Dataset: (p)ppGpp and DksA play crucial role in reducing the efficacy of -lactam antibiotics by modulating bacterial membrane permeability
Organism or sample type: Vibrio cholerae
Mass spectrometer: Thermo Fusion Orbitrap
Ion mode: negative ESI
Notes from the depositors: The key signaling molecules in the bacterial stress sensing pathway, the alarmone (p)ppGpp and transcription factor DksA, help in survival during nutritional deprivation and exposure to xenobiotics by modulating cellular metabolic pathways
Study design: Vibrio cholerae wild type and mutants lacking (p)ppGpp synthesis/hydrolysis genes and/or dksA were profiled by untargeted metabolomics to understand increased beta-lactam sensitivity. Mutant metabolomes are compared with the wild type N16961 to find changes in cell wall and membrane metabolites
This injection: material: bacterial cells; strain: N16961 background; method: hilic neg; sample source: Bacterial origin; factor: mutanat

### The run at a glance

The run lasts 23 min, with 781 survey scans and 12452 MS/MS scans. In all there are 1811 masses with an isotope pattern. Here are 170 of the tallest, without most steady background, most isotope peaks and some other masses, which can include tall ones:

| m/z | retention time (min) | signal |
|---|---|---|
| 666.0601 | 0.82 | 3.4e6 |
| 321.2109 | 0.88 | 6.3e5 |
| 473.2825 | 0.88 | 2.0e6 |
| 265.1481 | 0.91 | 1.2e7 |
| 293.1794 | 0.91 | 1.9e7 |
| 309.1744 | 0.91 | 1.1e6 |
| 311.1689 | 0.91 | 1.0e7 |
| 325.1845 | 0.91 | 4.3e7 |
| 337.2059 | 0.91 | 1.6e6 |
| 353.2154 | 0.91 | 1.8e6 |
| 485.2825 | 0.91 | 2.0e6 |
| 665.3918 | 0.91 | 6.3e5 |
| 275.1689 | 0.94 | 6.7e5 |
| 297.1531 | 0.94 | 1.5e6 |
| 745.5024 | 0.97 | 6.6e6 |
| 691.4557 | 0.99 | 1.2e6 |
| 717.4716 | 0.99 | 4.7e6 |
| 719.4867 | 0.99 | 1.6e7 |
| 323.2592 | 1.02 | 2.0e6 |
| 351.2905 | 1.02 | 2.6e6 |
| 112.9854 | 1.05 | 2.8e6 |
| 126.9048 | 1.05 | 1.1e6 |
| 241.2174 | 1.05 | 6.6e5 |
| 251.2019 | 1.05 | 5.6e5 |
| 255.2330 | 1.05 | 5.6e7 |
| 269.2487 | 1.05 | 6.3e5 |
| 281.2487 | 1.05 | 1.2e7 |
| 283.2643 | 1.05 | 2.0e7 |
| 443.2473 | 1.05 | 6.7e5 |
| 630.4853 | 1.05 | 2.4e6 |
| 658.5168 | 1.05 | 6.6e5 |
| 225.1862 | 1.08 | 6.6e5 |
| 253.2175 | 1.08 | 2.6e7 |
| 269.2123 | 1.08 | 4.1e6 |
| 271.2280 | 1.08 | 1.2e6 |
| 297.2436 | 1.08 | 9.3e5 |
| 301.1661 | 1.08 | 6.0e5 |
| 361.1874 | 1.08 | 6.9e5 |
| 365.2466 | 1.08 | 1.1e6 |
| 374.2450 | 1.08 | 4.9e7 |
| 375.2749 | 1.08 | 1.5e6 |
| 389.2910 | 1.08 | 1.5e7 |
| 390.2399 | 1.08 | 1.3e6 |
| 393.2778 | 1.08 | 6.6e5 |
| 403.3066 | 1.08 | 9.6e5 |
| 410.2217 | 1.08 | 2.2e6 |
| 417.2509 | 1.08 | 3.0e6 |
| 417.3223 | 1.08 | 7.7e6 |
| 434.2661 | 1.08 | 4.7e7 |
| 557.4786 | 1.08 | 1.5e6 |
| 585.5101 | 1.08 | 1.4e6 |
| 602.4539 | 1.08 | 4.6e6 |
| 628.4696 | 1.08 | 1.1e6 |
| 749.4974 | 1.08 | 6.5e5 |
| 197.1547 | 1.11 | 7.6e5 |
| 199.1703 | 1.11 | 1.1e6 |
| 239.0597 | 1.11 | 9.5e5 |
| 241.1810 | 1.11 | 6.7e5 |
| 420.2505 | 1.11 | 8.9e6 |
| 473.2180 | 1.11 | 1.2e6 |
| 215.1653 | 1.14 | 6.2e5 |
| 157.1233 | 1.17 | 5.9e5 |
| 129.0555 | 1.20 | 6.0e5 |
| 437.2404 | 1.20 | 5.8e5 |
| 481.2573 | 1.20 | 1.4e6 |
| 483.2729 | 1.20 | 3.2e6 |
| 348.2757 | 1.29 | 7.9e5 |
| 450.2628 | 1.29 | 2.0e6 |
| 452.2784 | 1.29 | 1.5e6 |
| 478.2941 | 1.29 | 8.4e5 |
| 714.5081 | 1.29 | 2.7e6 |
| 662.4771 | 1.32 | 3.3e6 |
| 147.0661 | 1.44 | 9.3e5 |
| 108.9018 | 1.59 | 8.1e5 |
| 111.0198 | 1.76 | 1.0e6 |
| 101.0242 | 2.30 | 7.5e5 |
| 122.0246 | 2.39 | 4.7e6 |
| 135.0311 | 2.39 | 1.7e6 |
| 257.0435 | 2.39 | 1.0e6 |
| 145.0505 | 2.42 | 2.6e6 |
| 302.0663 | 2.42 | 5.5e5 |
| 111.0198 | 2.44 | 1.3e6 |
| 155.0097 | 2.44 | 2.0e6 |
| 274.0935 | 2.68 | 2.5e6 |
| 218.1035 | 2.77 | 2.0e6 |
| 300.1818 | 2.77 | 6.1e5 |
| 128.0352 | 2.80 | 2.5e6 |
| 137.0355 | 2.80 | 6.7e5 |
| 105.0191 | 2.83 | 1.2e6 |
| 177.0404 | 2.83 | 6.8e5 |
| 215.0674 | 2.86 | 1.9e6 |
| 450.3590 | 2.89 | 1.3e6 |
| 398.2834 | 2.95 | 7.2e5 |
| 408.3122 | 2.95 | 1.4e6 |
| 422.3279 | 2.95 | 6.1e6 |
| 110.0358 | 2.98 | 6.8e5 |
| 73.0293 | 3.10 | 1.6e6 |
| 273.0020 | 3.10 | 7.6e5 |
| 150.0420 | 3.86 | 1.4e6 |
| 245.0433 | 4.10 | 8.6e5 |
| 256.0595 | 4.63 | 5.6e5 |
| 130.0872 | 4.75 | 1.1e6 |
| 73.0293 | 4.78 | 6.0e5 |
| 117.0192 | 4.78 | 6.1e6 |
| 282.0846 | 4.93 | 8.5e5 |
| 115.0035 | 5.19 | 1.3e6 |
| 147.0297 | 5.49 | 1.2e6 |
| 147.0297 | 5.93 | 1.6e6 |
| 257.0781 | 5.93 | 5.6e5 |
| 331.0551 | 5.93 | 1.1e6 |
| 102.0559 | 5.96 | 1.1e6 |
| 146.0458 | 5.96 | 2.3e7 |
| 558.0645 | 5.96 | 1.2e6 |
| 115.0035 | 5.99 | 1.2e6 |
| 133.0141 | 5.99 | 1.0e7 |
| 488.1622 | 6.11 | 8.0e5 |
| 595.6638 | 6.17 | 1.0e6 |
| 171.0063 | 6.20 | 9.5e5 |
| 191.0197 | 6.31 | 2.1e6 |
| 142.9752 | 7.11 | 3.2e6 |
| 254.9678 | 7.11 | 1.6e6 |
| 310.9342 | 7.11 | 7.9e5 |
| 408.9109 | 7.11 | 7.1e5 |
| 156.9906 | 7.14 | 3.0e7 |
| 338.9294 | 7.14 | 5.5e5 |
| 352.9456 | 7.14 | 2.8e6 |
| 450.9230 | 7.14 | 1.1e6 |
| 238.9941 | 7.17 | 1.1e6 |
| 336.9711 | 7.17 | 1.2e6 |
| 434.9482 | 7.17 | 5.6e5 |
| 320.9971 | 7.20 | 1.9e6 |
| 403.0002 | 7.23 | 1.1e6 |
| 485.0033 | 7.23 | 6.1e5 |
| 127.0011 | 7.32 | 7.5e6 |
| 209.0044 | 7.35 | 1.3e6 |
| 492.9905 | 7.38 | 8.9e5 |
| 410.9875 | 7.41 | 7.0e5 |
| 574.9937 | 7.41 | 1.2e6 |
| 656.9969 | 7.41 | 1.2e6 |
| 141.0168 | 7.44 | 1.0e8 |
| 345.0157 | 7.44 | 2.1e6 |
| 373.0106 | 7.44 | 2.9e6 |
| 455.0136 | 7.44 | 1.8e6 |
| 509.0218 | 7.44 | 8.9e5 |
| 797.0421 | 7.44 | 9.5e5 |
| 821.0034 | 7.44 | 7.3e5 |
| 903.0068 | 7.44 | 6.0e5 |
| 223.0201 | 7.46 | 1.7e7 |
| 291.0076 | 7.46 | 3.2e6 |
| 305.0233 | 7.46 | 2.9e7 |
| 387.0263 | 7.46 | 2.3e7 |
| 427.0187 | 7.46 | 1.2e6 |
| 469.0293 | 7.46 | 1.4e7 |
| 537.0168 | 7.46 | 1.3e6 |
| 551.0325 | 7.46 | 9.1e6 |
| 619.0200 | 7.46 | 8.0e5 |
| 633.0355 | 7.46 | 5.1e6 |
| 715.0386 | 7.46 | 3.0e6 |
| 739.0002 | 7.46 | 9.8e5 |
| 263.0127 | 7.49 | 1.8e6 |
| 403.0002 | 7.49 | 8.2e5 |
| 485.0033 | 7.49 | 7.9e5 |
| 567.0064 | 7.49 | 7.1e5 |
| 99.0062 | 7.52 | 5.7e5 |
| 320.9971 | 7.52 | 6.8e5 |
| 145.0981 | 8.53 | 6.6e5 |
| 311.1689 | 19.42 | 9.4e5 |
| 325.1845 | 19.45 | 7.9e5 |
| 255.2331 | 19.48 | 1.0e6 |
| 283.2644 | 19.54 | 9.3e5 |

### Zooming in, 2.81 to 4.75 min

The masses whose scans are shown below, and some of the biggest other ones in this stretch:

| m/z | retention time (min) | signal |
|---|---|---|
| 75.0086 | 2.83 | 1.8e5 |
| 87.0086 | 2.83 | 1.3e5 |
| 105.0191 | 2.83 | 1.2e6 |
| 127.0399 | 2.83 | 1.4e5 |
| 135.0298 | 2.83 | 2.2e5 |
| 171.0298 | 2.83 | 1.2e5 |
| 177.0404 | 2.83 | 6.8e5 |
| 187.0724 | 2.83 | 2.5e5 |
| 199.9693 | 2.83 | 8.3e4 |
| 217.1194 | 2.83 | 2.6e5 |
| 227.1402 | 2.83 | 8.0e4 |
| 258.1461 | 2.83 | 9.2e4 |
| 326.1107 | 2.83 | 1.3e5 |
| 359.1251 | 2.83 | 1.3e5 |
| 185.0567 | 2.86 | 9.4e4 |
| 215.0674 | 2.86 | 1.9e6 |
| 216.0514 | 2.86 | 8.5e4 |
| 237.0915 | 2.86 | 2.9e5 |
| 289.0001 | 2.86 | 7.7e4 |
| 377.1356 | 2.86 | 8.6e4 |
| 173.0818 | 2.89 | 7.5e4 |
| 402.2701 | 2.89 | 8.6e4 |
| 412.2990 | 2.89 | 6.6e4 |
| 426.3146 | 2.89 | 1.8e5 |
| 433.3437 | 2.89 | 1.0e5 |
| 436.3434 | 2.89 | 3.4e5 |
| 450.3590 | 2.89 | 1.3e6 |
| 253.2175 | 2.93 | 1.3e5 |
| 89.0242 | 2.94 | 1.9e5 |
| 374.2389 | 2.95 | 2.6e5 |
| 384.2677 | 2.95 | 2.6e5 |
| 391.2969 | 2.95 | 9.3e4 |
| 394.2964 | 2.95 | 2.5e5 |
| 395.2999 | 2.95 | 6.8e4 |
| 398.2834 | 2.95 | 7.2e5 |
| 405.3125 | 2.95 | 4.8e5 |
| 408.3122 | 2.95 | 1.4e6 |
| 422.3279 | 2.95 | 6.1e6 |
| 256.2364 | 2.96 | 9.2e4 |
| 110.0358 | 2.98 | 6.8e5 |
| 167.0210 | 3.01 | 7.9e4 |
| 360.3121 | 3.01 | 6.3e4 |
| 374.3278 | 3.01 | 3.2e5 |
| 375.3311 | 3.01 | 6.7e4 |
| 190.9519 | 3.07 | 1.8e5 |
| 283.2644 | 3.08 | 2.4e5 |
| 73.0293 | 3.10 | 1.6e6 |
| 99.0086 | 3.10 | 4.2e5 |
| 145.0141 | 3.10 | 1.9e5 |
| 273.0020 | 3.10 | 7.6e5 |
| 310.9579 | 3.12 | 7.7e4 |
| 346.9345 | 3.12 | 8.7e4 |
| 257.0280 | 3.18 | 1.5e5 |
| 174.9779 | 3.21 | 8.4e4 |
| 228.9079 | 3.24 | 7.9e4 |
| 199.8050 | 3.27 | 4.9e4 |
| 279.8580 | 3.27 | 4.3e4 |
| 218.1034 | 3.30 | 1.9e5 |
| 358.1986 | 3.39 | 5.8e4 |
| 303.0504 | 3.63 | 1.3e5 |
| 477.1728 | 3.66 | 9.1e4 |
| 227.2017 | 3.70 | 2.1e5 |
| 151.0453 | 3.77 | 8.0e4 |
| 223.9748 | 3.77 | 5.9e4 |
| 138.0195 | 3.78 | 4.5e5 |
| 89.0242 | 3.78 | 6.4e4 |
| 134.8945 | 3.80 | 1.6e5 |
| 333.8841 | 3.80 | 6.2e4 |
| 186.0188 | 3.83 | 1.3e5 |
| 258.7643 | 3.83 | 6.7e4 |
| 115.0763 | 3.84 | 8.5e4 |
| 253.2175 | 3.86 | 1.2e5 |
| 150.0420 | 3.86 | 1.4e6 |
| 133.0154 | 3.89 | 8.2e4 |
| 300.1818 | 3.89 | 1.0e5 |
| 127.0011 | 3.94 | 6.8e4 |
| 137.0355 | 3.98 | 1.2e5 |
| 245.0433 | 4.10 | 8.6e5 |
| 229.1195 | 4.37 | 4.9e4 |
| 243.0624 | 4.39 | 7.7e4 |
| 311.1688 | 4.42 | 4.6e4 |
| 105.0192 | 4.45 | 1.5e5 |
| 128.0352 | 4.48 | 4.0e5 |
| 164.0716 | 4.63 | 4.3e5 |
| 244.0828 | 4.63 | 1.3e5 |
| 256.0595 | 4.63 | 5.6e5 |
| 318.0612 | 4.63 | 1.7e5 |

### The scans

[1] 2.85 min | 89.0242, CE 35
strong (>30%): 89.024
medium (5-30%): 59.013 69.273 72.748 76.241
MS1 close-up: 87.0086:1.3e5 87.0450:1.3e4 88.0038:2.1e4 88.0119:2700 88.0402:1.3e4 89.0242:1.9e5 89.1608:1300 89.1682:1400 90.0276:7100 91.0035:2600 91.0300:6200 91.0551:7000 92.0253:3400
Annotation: Ion formula probably C3H5O3-. Another ion of the same compound would help confirm this.

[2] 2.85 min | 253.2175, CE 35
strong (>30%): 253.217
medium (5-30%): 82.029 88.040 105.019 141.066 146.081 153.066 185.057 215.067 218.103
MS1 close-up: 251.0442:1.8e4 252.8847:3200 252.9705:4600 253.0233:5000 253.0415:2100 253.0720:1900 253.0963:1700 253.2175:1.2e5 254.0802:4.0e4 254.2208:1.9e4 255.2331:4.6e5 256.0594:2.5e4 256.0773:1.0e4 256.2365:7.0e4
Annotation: Composition C16H29O2-; not identified further. This scan alone may not settle the call. Much of the strong signal is not assigned to this ion.

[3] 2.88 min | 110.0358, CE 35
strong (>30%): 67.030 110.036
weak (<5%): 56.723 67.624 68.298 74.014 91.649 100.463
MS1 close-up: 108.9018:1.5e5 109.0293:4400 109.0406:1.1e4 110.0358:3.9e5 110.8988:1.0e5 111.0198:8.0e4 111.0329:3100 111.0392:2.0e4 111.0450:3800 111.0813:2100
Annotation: Likely formula C4H5N3O ([M-H]-, ion C4H4N3O-). This scan alone may not settle the call.
Possible structures for C4H5N3O [M-H]- (probability):
  Cytosine, N=c1ccnc(O)[nH]1, p=13%
  Isocytosine, Nc1nc(=O)cc[nH]1, p=6%
  something else, p=81%
Peak assignments:
  67.030 C3H3N2-
  110.036 C4H4N3O- precursor

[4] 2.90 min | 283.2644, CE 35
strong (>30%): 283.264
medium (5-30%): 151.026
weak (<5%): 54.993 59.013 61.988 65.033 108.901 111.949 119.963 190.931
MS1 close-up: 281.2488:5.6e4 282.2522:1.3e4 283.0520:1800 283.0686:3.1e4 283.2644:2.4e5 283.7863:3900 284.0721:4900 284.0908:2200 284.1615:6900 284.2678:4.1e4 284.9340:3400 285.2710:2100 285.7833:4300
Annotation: Ion formula probably C18H35O2-.

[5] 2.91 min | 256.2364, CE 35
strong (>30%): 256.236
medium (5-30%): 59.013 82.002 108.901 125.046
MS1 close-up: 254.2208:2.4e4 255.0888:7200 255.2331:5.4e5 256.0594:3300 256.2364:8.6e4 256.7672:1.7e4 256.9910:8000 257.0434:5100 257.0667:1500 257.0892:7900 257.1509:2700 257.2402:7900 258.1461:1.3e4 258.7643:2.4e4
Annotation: Composition C16H31O2-; not identified further. What was isolated is the M+1 isotope of that ion.

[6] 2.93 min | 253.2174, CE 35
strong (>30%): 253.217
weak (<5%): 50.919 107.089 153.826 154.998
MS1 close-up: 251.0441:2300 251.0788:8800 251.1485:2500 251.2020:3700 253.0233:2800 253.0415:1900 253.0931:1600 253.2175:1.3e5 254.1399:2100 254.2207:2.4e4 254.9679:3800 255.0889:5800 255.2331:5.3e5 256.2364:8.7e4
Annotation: Ion formula probably C16H29O2-. This scan alone may not settle the call.

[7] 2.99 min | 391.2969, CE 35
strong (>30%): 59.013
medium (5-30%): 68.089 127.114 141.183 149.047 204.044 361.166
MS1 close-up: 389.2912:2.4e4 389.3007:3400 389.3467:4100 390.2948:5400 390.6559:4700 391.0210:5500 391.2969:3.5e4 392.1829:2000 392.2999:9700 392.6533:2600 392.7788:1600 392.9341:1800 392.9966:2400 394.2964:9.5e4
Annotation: Tentative formulas, best first: C23H39N2O3- 0.53. If right, neutral C23H40N2O3, [M-H]-.

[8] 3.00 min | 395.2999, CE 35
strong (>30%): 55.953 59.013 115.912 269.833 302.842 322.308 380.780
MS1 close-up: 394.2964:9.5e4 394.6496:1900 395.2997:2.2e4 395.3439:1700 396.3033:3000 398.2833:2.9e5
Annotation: Ion formula probably C23H40NO4-. What was isolated is the M+1 isotope of that ion.

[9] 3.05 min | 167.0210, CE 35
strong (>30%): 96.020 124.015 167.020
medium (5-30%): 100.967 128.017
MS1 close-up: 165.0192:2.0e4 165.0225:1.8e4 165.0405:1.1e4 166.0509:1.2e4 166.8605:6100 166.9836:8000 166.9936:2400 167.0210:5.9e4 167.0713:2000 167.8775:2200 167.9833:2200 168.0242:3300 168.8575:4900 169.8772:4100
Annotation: [M-H]- of C5H4N4O3; a weak lead is Uric acid, O=c1[nH]c(=O)c2[nH]c(O)nc2[nH]1 or something close to it.
Possible structures for C5H4N4O3 [M-H]- (probability):
  Uric acid, O=c1[nH]c(=O)c2[nH]c(O)nc2[nH]1, p=32%
  something else, p=68%
Peak assignments:
  96.020 C3H2N3O-
  124.015 C4H2N3O2-
  167.020 C5H3N4O3- precursor

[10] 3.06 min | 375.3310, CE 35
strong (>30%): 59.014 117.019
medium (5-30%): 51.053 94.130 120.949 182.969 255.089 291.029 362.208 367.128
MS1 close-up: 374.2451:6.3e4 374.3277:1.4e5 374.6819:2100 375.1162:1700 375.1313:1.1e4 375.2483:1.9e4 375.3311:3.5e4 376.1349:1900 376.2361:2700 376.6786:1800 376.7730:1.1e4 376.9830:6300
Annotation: Ion formula probably C21H44NO4-. What was isolated is the M+1 isotope of that ion. The spectrum may be mixed.

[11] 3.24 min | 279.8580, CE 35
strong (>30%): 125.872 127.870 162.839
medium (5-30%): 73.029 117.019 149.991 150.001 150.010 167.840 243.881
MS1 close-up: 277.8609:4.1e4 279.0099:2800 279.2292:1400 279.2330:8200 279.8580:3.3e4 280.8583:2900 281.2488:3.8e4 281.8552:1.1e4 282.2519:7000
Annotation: Reads as inorganic or metal-containing ion.

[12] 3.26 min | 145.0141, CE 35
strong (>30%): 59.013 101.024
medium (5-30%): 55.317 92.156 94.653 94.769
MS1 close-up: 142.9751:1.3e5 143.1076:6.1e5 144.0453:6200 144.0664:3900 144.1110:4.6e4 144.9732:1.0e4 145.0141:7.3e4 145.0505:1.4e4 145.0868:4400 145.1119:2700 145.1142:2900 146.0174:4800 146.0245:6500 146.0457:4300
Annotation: Composition C5H5O5-; not identified further.
Peak assignments:
  59.013 C2H3O2-
  101.024 C4H5O3-

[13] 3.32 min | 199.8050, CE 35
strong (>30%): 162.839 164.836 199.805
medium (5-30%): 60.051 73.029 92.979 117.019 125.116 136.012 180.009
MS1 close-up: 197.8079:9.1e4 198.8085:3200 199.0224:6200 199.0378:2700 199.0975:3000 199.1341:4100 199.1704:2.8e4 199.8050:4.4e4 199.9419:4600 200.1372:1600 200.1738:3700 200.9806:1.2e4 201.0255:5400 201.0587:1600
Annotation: Reads as inorganic or metal-containing ion. The spectrum may be mixed.

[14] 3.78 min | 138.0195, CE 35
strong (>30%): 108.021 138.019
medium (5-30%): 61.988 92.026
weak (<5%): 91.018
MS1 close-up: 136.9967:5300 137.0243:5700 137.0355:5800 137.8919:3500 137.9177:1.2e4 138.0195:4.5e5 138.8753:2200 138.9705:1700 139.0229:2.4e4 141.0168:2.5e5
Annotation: Composition C6H4NO3-; not identified further.

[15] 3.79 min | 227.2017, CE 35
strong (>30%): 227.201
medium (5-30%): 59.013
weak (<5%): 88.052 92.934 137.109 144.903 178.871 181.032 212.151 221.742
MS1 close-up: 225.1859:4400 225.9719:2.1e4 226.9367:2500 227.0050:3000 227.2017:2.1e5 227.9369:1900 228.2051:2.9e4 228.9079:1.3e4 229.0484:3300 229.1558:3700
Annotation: Likely formula C14H28O2 ([M-H]-, ion C14H27O2-).

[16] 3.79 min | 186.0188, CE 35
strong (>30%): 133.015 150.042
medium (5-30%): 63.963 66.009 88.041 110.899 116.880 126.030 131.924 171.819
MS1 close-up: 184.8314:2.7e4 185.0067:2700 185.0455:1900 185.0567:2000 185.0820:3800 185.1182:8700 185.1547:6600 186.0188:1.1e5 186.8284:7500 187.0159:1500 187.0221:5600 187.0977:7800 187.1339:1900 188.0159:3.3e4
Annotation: Likely guanine, Nc1nc(O)c2[nH]cnc2n1 (C5H5N5O, [M+Cl]-).
Possible structures for C5H5N5O [M+Cl]- (probability):
  guanine, Nc1nc(O)c2[nH]cnc2n1, p=84%
  something else, p=16%
Peak assignments:
  150.042 C5H4N5O-

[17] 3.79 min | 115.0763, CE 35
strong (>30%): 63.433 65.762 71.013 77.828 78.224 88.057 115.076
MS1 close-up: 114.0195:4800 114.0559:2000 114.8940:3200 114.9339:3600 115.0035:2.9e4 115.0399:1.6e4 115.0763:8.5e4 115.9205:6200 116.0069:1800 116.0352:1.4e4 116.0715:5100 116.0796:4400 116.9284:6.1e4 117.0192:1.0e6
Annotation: Composition C6H11O2-; not identified further. This scan alone may not settle the call. Much of the strong signal is not assigned to this ion.

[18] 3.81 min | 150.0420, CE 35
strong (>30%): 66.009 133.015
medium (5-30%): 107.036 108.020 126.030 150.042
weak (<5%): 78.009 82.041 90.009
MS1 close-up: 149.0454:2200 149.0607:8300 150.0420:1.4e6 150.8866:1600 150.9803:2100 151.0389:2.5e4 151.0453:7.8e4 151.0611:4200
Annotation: Elutes with scan 16, and the two masses fit one molecule, C5H5N5O, as [M+Cl]- there and [M-H]- here. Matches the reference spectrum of guanine. Formula C5H5N5O, ion [M-H]-, structure n1c[nH]c2c(=O)[nH]c(N)nc12.
Peak assignments:
  78.009 C3N3-
  82.041 C3H4N3-
  90.009 C4N3-
  107.036 C4H3N4-
  108.020 C4H2N3O-
  150.042 C5H4N5O- precursor

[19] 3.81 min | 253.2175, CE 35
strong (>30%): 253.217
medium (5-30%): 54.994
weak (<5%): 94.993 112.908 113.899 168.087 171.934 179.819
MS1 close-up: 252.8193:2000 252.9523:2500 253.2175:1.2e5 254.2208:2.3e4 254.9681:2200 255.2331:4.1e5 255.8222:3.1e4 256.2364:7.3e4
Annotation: Ion formula probably C16H29O2-.

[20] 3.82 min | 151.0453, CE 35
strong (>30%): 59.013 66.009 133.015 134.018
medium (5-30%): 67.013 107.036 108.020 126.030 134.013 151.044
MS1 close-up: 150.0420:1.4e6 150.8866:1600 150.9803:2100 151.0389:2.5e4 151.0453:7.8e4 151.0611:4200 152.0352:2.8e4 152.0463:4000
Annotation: Composition C5H4N5O-; not identified further. What was isolated is the M+1 isotope of that ion.

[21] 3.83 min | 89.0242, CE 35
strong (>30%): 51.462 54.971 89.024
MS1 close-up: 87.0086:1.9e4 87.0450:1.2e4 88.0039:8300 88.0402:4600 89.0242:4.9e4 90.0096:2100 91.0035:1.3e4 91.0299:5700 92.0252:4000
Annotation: Ion formula probably C3H5O3-. Possibly formed in the source.

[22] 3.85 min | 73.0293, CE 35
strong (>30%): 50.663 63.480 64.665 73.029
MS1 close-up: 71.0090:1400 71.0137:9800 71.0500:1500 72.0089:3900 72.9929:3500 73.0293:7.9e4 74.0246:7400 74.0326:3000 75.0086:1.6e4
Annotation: Composition C3H5O2-; not identified further. Possibly formed in the source. Much of the strong signal is not assigned to this ion.

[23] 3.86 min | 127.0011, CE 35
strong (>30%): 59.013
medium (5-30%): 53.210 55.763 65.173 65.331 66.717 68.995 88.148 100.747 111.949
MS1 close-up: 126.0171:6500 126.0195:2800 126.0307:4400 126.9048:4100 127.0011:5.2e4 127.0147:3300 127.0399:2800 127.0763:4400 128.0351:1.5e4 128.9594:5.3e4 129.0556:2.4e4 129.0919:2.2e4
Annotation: Ion formula probably C3H2F3O2-. This scan alone may not settle the call. Much of the strong signal is not assigned to this ion.

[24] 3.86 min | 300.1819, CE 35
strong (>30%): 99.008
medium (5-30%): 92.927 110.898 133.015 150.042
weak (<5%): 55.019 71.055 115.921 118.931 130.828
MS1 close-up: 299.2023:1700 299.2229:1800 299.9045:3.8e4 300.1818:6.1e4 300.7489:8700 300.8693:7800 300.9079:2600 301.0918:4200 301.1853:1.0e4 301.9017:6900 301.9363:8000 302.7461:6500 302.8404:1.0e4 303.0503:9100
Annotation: Ion formula probably C15H26NO5-. This scan alone may not settle the call.
Peak assignments:
  99.008 C4H3O3-

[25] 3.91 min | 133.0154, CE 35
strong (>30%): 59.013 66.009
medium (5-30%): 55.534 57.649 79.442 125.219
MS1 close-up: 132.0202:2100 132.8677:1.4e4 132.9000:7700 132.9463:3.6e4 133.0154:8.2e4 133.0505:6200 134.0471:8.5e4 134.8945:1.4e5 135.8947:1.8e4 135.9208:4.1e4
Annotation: Comes out with scan 16, whose fragments include this mass, so it may be a piece formed before the scan. From this scan alone: Ion formula probably C5HN4O-. This scan alone may not settle the call.

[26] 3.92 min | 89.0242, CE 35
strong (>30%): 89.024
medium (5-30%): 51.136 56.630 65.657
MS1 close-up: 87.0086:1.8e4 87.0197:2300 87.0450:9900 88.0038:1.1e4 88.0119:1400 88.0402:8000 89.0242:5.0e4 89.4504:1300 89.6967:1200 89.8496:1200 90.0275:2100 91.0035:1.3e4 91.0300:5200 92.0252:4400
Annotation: Ion formula probably C3H5O3-. Possibly formed in the source.

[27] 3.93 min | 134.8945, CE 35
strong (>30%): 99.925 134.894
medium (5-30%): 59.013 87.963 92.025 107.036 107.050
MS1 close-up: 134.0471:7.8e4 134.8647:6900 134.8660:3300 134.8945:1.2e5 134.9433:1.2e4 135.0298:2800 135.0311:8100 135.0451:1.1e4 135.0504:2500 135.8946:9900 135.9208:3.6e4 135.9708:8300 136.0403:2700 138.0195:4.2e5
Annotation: No annotation.

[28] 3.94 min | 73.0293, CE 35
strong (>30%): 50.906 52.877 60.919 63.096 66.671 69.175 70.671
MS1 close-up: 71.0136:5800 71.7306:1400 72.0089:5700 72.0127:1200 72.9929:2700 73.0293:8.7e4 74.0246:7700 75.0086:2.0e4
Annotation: Ion formula probably C3H5O2-. Possibly formed in the source. Much of the strong signal is not assigned to this ion.

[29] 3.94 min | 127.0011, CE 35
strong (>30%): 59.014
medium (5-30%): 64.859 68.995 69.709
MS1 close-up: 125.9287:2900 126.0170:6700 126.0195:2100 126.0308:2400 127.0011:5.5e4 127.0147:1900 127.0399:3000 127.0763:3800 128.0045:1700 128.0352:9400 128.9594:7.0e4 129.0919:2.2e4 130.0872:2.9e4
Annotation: Ion formula probably C3H2F3O2-. This scan alone may not settle the call. Much of the strong signal is not assigned to this ion.

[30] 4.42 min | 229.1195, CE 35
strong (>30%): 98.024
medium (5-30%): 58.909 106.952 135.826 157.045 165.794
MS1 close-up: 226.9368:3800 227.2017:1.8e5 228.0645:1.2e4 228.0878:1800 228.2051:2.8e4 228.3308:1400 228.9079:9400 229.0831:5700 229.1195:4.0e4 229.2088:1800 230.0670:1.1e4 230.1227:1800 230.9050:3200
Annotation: Ion formula probably C10H17N2O4-.
Peak assignments:
  98.024 C4H4NO2-

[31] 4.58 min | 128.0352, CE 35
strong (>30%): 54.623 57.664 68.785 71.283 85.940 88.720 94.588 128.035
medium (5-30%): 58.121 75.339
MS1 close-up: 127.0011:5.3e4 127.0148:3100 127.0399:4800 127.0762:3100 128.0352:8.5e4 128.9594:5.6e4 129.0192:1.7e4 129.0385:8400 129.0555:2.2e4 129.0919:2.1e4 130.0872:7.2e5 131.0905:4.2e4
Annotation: Ion formula probably C5H6NO3-. This scan alone may not settle the call. Much of the strong signal is not assigned to this ion.

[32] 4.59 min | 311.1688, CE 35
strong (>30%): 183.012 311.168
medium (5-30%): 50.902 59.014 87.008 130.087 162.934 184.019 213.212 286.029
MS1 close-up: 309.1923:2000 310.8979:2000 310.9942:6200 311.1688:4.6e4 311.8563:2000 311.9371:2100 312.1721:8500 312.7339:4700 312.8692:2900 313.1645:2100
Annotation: Likely formula C17H28O3S ([M-H]-, ion C17H27O3S-). This scan alone may not settle the call.
Possible structures for C17H28O3S [M-H]- (probability):
  4-undecan-3-ylbenzenesulfonic acid, CCCCCCCCC(CC)c1ccc(S(=O)(=O)O)cc1, p=12%
  4-undecan-6-ylbenzenesulfonic acid, CCCCCC(CCCCC)c1ccc(S(=O)(=O)O)cc1, p=10%
  C11-LAS, CCCCCCC(CCCC)c1ccc(S(=O)(=O)O)cc1, p=6%
  4-undecan-2-ylbenzenesulfonic acid, CCCCCCCCCC(C)c1ccc(S(=O)(=O)O)cc1, p=6%
  something else, p=66%
Peak assignments:
  59.014 C2H3O2-
  87.008 C3H3O3-
  183.012 C8H7O3S-
  184.019 C8H8O3S-•
  311.168 C17H27O3S- precursor

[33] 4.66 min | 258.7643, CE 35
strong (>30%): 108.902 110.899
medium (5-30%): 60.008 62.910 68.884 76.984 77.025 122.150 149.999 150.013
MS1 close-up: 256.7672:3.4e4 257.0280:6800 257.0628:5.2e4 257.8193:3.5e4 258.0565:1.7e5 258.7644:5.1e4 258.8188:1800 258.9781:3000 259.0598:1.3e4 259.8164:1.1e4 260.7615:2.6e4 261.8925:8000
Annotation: Reads as inorganic or metal-containing ion. This scan alone may not settle the call. The spectrum may be mixed.

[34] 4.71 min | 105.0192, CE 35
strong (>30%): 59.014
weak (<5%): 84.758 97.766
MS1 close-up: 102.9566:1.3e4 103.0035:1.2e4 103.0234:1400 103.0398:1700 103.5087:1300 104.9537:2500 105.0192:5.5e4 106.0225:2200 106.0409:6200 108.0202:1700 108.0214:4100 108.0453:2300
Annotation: Composition C3H5O4-; not identified further. This scan alone may not settle the call.
Peak assignments:
  59.014 C2H3O2-

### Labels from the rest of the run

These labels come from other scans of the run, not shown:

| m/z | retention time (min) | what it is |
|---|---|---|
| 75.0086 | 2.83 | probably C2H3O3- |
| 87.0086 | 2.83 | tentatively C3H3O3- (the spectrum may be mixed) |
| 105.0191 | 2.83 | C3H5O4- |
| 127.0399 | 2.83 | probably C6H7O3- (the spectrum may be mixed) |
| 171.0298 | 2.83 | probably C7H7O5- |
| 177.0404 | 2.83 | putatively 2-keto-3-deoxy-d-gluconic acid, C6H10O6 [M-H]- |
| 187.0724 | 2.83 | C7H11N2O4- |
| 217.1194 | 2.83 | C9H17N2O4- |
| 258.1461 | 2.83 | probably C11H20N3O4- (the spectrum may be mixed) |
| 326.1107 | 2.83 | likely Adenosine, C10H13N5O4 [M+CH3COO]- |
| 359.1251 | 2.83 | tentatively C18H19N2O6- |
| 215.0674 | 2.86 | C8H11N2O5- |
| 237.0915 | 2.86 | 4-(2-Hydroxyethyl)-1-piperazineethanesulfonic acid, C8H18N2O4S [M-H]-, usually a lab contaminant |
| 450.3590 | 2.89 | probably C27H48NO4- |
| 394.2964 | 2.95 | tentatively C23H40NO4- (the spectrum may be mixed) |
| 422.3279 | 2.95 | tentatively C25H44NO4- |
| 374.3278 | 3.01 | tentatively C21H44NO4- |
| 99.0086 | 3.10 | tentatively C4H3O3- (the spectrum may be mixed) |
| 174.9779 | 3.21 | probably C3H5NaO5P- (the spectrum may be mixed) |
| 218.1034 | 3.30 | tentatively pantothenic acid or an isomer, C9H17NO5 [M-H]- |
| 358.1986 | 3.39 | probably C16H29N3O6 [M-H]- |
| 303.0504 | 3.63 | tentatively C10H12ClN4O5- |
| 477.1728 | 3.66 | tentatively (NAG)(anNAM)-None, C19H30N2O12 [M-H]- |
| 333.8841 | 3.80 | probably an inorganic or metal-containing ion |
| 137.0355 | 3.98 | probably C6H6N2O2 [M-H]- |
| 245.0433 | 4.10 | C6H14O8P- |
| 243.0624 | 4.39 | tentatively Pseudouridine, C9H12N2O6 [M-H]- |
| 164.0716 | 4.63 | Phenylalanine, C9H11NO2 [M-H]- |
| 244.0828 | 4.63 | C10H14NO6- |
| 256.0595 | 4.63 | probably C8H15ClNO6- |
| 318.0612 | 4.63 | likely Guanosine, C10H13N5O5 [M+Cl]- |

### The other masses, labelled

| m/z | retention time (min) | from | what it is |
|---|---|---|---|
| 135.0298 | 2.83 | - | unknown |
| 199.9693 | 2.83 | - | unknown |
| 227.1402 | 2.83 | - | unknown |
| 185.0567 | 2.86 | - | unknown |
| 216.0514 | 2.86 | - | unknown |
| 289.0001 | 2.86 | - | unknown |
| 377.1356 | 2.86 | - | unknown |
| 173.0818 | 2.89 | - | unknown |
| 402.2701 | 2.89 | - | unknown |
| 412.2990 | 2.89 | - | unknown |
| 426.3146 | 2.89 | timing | probably [M+Cl]- of the molecule that gives 450.3590 (C25H45NO2) |
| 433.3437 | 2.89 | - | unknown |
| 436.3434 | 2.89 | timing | probably [M+HCOO]- of the molecule that gives 450.3590 (C25H45NO2) |
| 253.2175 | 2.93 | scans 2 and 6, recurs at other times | probably C16H29O2- (the spectrum may be mixed) (perhaps background, or a peak's tail) |
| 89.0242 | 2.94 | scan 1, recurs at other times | tentatively C3H5O3- (perhaps background, or a peak's tail) |
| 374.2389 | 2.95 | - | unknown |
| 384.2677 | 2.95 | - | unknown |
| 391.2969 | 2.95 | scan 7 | unknown |
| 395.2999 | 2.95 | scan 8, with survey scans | probably an isotope peak of 394.2964 |
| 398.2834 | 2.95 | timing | probably [M+Cl]- of the molecule that gives 422.3279 (tentatively C23H41NO2) |
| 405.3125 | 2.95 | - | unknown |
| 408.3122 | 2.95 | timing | probably [M+HCOO]- of the molecule that gives 422.3279 (tentatively C23H41NO2) |
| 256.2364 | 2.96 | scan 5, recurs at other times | perhaps an isotope peak of C16H31O2- (perhaps background, or a peak's tail) |
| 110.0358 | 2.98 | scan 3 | probably C4H5N3O [M-H]- |
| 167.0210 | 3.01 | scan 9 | tentatively Uric acid or an isomer, C5H4N4O3 [M-H]- |
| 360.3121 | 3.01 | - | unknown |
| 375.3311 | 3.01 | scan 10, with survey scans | probably an isotope peak of 374.3278 |
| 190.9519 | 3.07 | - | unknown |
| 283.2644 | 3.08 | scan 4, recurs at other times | tentatively C18H35O2- (perhaps background, or a peak's tail) |
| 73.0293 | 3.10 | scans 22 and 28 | probably C3H5O2- (the spectrum may be mixed) |
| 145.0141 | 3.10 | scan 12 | C5H5O5- |
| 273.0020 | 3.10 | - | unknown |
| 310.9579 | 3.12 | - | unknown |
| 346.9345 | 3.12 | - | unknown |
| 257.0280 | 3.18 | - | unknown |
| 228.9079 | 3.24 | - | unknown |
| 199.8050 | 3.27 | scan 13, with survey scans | probably an isotope peak of 197.8079 |
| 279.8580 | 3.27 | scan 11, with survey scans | probably an isotope peak of 277.8610 |
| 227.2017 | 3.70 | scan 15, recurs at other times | probably C14H28O2 [M-H]- (perhaps background, or a peak's tail) |
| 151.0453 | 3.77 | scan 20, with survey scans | probably an isotope peak of 150.0420 |
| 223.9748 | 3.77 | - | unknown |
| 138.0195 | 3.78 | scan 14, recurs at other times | probably C6H4NO3- (perhaps background, or a peak's tail) |
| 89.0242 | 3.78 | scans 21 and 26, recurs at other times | tentatively C3H5O3- (perhaps background, or a peak's tail) |
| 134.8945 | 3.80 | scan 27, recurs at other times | unknown (perhaps background, or a peak's tail) |
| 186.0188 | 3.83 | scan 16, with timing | probably [M+Cl]- of the molecule that gives 150.0420 (putatively guanine) |
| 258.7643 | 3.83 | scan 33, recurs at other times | probably an inorganic or metal-containing ion (perhaps background, or a peak's tail) |
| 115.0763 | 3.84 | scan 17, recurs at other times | probably C6H11O2- (the spectrum may be mixed) (perhaps background, or a peak's tail) |
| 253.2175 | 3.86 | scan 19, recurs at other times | tentatively C16H29O2- (perhaps background, or a peak's tail) |
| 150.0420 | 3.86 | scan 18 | putatively guanine, C5H5N5O [M-H]- |
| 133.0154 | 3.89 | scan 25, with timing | C5HN4O-, probably an in-source fragment of the molecule that gives 150.0420 (putatively guanine) |
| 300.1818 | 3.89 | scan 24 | tentatively C15H26NO5- |
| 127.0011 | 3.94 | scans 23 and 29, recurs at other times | tentatively C3H2F3O2- (the spectrum may be mixed) (perhaps background, or a peak's tail) |
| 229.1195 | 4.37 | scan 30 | tentatively C10H17N2O4- |
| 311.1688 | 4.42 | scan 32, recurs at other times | probably C17H28O3S [M-H]- (perhaps background, or a peak's tail) |
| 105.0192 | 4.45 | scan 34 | probably C3H5O4- |
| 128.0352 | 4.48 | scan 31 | tentatively C5H6NO3- (the spectrum may be mixed) |

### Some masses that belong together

- At 2.89 min, 3 masses probably come from one molecule, C25H45NO2: 450.3590 [M+CH3COO]-, 436.3434 [M+HCOO]- and 426.3146 [M+Cl]-.
- At 2.95 min, 3 masses probably come from one molecule, C23H41NO2: 422.3279 [M+CH3COO]-, 408.3122 [M+HCOO]- and 398.2834 [M+Cl]-.
- At 3.86 min, 3 masses probably come from one molecule, putatively guanine (C5H5N5O): 150.0420 [M-H]-, 186.0188 [M+Cl]- and 133.0154 fragment.